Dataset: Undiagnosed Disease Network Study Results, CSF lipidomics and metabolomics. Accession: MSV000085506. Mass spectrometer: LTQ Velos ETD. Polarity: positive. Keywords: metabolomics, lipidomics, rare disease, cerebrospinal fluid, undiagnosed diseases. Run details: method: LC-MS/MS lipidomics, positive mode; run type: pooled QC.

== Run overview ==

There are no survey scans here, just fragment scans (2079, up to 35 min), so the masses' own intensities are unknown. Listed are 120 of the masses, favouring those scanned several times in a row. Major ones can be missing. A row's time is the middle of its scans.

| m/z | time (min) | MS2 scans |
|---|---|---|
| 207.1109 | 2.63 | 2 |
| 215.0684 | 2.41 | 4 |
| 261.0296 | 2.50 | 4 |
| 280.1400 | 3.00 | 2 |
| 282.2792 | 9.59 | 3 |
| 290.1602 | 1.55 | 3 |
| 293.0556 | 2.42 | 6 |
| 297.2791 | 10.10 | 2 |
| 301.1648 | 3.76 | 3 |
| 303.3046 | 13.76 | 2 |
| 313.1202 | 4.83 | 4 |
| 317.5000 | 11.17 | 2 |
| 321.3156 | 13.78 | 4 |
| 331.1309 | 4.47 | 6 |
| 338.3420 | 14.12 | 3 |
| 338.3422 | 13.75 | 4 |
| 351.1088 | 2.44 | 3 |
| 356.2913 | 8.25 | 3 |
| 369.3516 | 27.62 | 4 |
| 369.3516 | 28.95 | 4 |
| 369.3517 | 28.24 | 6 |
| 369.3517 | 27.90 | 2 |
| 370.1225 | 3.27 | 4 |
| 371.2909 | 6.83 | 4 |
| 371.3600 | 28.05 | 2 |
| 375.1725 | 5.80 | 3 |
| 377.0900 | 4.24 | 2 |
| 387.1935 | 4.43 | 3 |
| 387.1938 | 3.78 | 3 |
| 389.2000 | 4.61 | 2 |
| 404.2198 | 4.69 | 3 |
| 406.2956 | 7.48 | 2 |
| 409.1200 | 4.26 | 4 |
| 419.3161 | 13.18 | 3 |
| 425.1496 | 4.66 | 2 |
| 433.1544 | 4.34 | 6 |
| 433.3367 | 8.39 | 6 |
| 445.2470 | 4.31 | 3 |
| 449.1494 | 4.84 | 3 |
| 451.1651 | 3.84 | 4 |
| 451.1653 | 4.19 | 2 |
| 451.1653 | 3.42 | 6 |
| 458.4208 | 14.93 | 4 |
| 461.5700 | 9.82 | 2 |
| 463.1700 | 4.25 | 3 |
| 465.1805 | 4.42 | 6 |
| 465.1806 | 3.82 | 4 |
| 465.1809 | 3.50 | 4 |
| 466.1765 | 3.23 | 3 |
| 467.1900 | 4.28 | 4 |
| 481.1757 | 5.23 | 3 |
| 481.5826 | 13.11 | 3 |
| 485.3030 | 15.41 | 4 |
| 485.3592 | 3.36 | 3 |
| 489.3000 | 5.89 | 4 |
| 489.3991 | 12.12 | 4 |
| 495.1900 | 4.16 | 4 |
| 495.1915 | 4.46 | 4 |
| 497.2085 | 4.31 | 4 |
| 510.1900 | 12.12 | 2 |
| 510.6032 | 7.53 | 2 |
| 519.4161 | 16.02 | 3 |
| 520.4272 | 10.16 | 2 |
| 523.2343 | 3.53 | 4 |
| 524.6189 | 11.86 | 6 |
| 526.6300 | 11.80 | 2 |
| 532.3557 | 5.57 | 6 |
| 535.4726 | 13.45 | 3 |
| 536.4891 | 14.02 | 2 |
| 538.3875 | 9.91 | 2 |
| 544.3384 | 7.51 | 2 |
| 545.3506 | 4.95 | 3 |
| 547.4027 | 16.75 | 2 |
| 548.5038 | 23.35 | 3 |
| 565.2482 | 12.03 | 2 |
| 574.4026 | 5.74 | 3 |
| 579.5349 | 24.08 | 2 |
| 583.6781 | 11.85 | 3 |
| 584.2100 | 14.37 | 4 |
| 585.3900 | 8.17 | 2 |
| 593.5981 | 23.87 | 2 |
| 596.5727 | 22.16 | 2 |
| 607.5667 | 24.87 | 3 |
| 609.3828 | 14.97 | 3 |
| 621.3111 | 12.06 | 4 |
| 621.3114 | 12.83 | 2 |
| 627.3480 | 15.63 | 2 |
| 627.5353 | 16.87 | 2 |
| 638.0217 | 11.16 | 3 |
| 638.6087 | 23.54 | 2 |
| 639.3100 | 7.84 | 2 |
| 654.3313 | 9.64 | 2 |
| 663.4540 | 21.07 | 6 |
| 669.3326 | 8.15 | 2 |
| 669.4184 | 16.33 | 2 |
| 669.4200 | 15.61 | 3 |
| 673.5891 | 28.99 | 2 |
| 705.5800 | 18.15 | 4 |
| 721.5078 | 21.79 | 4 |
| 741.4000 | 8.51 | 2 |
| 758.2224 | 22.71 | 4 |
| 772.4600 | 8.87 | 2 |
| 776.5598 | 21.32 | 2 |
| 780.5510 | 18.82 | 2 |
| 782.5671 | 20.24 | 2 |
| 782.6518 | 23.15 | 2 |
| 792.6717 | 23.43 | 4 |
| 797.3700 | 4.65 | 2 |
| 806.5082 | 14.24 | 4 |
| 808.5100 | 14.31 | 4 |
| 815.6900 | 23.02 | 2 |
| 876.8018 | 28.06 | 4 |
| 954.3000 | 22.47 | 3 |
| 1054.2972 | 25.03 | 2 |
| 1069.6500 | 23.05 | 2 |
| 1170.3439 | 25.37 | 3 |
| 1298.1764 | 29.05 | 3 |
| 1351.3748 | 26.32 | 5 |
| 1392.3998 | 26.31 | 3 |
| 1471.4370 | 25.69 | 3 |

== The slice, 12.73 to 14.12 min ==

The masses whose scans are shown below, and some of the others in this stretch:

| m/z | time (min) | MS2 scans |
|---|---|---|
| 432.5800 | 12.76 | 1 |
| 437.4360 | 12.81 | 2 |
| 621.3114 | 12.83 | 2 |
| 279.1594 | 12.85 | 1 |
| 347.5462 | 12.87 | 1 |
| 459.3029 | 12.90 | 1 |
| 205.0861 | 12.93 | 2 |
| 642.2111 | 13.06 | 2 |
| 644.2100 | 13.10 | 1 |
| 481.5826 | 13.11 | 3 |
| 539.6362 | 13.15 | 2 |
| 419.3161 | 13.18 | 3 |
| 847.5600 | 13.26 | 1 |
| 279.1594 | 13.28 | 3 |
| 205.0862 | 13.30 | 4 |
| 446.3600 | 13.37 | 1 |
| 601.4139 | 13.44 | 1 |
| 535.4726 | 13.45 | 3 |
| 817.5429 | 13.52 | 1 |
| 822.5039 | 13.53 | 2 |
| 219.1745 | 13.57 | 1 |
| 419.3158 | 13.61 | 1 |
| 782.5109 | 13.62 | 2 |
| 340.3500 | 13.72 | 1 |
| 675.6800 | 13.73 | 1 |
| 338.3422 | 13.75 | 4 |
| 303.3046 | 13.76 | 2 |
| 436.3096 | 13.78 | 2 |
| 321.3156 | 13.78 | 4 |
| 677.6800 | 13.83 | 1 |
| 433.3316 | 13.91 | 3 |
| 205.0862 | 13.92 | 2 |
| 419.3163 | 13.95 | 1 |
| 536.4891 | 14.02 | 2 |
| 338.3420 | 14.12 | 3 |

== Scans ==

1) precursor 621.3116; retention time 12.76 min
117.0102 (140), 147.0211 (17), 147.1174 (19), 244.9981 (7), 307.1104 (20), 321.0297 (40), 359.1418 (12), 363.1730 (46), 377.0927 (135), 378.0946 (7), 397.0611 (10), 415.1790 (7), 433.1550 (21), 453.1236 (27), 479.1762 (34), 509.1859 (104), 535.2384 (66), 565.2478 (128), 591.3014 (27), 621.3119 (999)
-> Likely formula C33H50O7P2 ([M+H]+, ion C33H51O7P2+). A better scan would help confirm this. (p = 0.87).
Chance of each structure for C33H50O7P2 [M+H]+:
- 29% CC(C)(C)c1ccc(OP2OCC3(CO2)COP(=O)(Oc2ccc(C(C)(C)C)cc2C(C)(C)C)OC3)c(C(C)(C)C)c1
- 3% CC(C)(C)c1ccc(OP2(=O)OCC3(CO2)COP(=O)(c2ccc(C(C)(C)C)cc2C(C)(C)C)OC3)c(C(C)(C)C)c1 (in silico)
- 68% something else
Peak assignments:
- 621.3119 precursor
- 591.3014 C32H49O6P2+
- 565.2478 C29H43O7P2+
- 535.2384 C28H41O6P2+
- 509.1859 C25H35O7P2+
- 479.1762 C24H33O6P2+
- 453.1236 C21H27O7P2+
- 433.1550 C19H31O7P2+
- 415.1790 C20H33O5P2+
- 397.0611 C17H19O7P2+
- 377.0927 C15H23O7P2+
- 363.1730 C20H28O4P+
- 359.1418 C20H24O4P+
- 321.0297 C11H15O7P2+
- 307.1104 C16H20O4P+
- 244.9981 C5H11O7P2+
- 147.1174 C11H15+
- 147.0211 C5H8O3P+

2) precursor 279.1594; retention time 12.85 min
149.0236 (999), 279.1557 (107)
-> Likely formula C16H22O4 ([M+H]+, ion C16H23O4+). (p = 0.79).
Peak assignments:
- 149.0236 C8H5O3+

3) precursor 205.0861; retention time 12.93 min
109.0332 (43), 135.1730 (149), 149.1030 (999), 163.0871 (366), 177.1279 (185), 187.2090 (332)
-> Best ion formula, uncertain: C12H13O3+. A better scan would help confirm this. Much of the strong signal is not assigned to this ion.

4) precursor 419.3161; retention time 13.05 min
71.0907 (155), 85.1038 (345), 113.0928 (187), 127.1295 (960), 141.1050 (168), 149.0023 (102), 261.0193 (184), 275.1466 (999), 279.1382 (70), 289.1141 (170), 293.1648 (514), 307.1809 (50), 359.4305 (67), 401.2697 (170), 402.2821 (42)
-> Best ion formula, uncertain: C26H43O4+. A better scan would help confirm this. Much of the strong signal is not assigned to this ion.

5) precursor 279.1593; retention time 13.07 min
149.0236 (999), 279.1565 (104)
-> [M+H]+ of C16H22O4; a weak lead is Dibutyl phthalate, CCCCOC(=O)c1ccccc1C(=O)OCCCC or something close to it. (p = 0.52).
Peak assignments:
- 279.1565 precursor
- 149.0236 C8H5O3+

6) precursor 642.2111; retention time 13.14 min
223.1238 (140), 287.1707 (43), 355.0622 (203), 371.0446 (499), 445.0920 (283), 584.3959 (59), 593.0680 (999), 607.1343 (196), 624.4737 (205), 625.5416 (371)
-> Reads as siloxane background ion. A better scan would help confirm this. (p = 0.93)

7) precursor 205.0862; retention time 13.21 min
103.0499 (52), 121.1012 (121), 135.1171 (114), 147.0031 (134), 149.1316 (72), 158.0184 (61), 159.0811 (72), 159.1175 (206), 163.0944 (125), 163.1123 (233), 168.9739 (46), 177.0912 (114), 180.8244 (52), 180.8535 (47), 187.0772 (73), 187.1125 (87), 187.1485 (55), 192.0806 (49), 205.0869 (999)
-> Best ion formula, uncertain: C12H13O3+.

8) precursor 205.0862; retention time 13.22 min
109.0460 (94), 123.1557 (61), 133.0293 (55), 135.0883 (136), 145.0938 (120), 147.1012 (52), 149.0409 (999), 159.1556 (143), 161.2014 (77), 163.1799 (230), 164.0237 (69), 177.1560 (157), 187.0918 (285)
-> Best ion formula, uncertain: C12H13O3+. A better scan would help confirm this. Much of the strong signal is not assigned to this ion.

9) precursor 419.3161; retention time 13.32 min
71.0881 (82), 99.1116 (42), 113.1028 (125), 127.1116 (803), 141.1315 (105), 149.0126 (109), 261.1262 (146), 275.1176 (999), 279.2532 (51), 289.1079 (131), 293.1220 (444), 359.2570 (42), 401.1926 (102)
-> Best ion formula, uncertain: C26H43O4+. Much of the strong signal is not assigned to this ion.

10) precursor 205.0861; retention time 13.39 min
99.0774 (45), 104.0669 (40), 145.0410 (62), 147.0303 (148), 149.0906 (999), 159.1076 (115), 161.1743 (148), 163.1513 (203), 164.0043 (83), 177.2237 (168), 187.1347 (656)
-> Best ion formula, uncertain: C12H13O3+. A better scan would help confirm this. Much of the strong signal is not assigned to this ion.

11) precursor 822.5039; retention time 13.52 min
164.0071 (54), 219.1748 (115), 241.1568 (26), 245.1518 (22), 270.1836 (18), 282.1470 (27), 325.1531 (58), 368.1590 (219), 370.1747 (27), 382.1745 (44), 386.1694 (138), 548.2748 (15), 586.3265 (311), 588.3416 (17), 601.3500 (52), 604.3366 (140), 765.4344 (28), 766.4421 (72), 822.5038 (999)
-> Likely formula C48H69N3O7 ([M+Na]+, ion C48H69N3NaO7+). (p = 0.89).
Chance of each structure for C48H69N3O7 [M+Na]+:
- 7% CC(C)(C)c1cc(Cn2c(=O)n(Cc3cc(C(C)(C)C)c(O)c(C(C)(C)C)c3)c(=O)n(Cc3cc(C(C)(C)C)c(O)c(C(C)(C)CO)c3)c2=O)cc(C(C)(C)C)c1O (in silico)
- 4% CC(C)(C)c1cc(Cn2c(=O)n(Cc3cc(C(C)(C)C)c(O)c(C(C)(C)C)c3)c(=O)n(C(O)c3cc(C(C)(C)C)c(O)c(C(C)(C)C)c3)c2=O)cc(C(C)(C)C)c1O (in silico)
- 4% CC(C)(C)c1cc(Cn2c(=O)n(Cc3cc(C(C)(C)C)c(O)c(C(C)(C)C)c3)c(=O)n(Cc3cc(C(C)(C)C)c(O)c(C(C)(C)C)c3O)c2=O)cc(C(C)(C)C)c1O (in silico)
- 85% something else
Peak assignments:
- 822.5038 precursor
- 766.4421 C44H61N3NaO7+
- 604.3366 C33H47N3NaO6+
- 601.3500 C36H50NaO6+
- 588.3416 C33H47N3NaO5+
- 386.1694 C18H25N3NaO5+
- 382.1745 C19H25N3NaO4+
- 370.1747 C18H25N3NaO4+
- 368.1590 C18H23N3NaO4+
- 325.1531 C17H22N2NaO3+
- 282.1470 C16H21NNaO2+
- 270.1836 C16H25NNaO+
- 245.1518 C14H22NaO2+
- 241.1568 C15H22NaO+
- 219.1748 C15H23O+
- 164.0071 C4H3N3NaO3+

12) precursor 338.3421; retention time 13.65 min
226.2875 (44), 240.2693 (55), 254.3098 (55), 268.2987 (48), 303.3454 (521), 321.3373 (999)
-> Best ion formula, uncertain: C22H44NO+. A better scan would help confirm this.

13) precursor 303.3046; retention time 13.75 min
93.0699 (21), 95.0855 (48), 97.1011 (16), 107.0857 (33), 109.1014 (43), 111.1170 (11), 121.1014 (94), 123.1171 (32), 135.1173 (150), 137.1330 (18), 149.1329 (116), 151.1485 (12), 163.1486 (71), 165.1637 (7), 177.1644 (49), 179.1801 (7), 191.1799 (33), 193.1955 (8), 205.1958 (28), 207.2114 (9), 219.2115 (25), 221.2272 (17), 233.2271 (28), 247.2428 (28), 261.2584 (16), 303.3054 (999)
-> The ion is C22H39+. (p = 1.00).
Chance of each structure for C22H38 [M+H]+:
- 11% CCC=CCC=CCC=CCC=CCCCCCCCCC (in silico)
- 89% something else
Peak assignments:
- 303.3054 precursor
- 261.2584 C19H33+
- 247.2428 C18H31+
- 233.2271 C17H29+
- 221.2272 C16H29+
- 219.2115 C16H27+
- 207.2114 C15H27+
- 205.1958 C15H25+
- 193.1955 C14H25+
- 191.1799 C14H23+
- 179.1801 C13H23+
- 177.1644 C13H21+
- 165.1637 C12H21+
- 163.1486 C12H19+
- 151.1485 C11H19+
- 149.1329 C11H17+
- 137.1330 C10H17+
- 135.1173 C10H15+
- 123.1171 C9H15+
- 121.1014 C9H13+
- 111.1170 C8H15+
- 109.1014 C8H13+
- 107.0857 C8H11+
- 97.1011 C7H13+
- 95.0855 C7H11+
- 93.0699 C7H9+

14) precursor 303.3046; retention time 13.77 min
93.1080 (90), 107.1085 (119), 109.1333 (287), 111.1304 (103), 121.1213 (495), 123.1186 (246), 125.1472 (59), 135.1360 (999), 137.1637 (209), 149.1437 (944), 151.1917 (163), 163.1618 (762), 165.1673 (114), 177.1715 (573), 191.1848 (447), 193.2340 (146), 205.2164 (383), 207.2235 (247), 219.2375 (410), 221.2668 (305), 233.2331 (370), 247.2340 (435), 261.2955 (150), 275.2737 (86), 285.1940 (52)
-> The ion is C22H39+. A better scan would help confirm this. Much of the strong signal is not assigned to this ion.

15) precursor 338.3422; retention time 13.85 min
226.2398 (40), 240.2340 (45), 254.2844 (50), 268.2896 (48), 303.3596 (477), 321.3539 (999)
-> Best ion formula, uncertain: C22H44NO+. A better scan would help confirm this. Much of the strong signal is not assigned to this ion.

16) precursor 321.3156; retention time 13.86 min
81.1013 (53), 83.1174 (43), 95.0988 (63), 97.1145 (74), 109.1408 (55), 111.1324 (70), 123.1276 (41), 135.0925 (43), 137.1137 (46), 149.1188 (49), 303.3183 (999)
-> Best ion formula, uncertain: C22H41O+. This ion alone may not settle the call. Much of the strong signal is not assigned to this ion.

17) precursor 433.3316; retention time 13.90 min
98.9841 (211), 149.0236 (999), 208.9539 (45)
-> Best ion formula, uncertain: C27H45O4+. (p = 0.58).
Chance of each structure for C27H44O4 [M+H]+:
- 16% 2-O-decyl 1-O-nonyl benzene-1,2-dicarboxylate, CCCCCCCCCCOC(=O)c1ccccc1C(=O)OCCCCCCCCC
- 84% something else
Peak assignments:
- 149.0236 C8H5O3+

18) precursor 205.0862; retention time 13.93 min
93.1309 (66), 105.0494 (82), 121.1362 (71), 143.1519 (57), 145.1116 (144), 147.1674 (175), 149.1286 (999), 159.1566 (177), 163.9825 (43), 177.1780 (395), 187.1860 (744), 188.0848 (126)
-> The ion is C12H13O3+. A better scan would help confirm this. Much of the strong signal is not assigned to this ion.

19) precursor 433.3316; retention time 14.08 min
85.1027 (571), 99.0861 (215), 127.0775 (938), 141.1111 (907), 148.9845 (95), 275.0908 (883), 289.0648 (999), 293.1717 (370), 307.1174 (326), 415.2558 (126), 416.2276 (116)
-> Best ion formula, uncertain: C27H45O4+. A better scan would help confirm this. Much of the strong signal is not assigned to this ion.

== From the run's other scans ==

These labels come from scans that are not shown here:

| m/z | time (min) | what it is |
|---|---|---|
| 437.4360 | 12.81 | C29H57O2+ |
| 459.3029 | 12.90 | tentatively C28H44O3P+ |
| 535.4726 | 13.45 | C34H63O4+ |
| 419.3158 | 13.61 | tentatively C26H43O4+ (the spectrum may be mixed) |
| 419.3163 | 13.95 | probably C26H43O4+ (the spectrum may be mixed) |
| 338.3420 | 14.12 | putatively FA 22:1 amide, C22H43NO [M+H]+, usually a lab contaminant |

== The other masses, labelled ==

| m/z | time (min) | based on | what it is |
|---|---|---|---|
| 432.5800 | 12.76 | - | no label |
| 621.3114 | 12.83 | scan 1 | probably C33H50O7P2 [M+H]+ |
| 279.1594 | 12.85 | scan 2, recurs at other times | probably C16H22O4 [M+H]+ (perhaps background, or a peak's tail) |
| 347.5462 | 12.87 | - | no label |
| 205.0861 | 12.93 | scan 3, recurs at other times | tentatively C12H13O3+ (the spectrum may be mixed) (perhaps background, or a peak's tail) |
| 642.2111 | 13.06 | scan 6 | probably a siloxane background ion |
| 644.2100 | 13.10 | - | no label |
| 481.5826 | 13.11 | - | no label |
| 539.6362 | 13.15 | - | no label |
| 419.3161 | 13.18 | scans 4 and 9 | tentatively C26H43O4+ (the spectrum may be mixed) |
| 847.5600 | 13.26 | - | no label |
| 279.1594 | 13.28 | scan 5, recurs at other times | tentatively Dibutyl phthalate or an isomer, C16H22O4 [M+H]+, usually a lab contaminant (perhaps background, or a peak's tail) |
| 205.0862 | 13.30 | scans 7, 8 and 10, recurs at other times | tentatively C12H13O3+ (perhaps background, or a peak's tail) |
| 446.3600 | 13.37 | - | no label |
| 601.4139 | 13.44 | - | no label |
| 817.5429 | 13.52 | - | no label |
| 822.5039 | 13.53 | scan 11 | probably C48H69N3O7 [M+Na]+ |
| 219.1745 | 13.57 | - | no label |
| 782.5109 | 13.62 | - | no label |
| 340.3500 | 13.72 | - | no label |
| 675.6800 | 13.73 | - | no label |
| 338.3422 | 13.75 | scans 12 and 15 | tentatively C22H44NO+ |
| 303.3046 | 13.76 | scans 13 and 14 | C22H39+ |
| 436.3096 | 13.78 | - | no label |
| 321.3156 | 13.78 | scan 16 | tentatively C22H41O+ (the spectrum may be mixed) |
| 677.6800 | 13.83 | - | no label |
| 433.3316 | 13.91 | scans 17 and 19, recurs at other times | tentatively C27H45O4+ (perhaps background, or a peak's tail) |
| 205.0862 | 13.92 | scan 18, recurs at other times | probably C12H13O3+ (the spectrum may be mixed) (perhaps background, or a peak's tail) |
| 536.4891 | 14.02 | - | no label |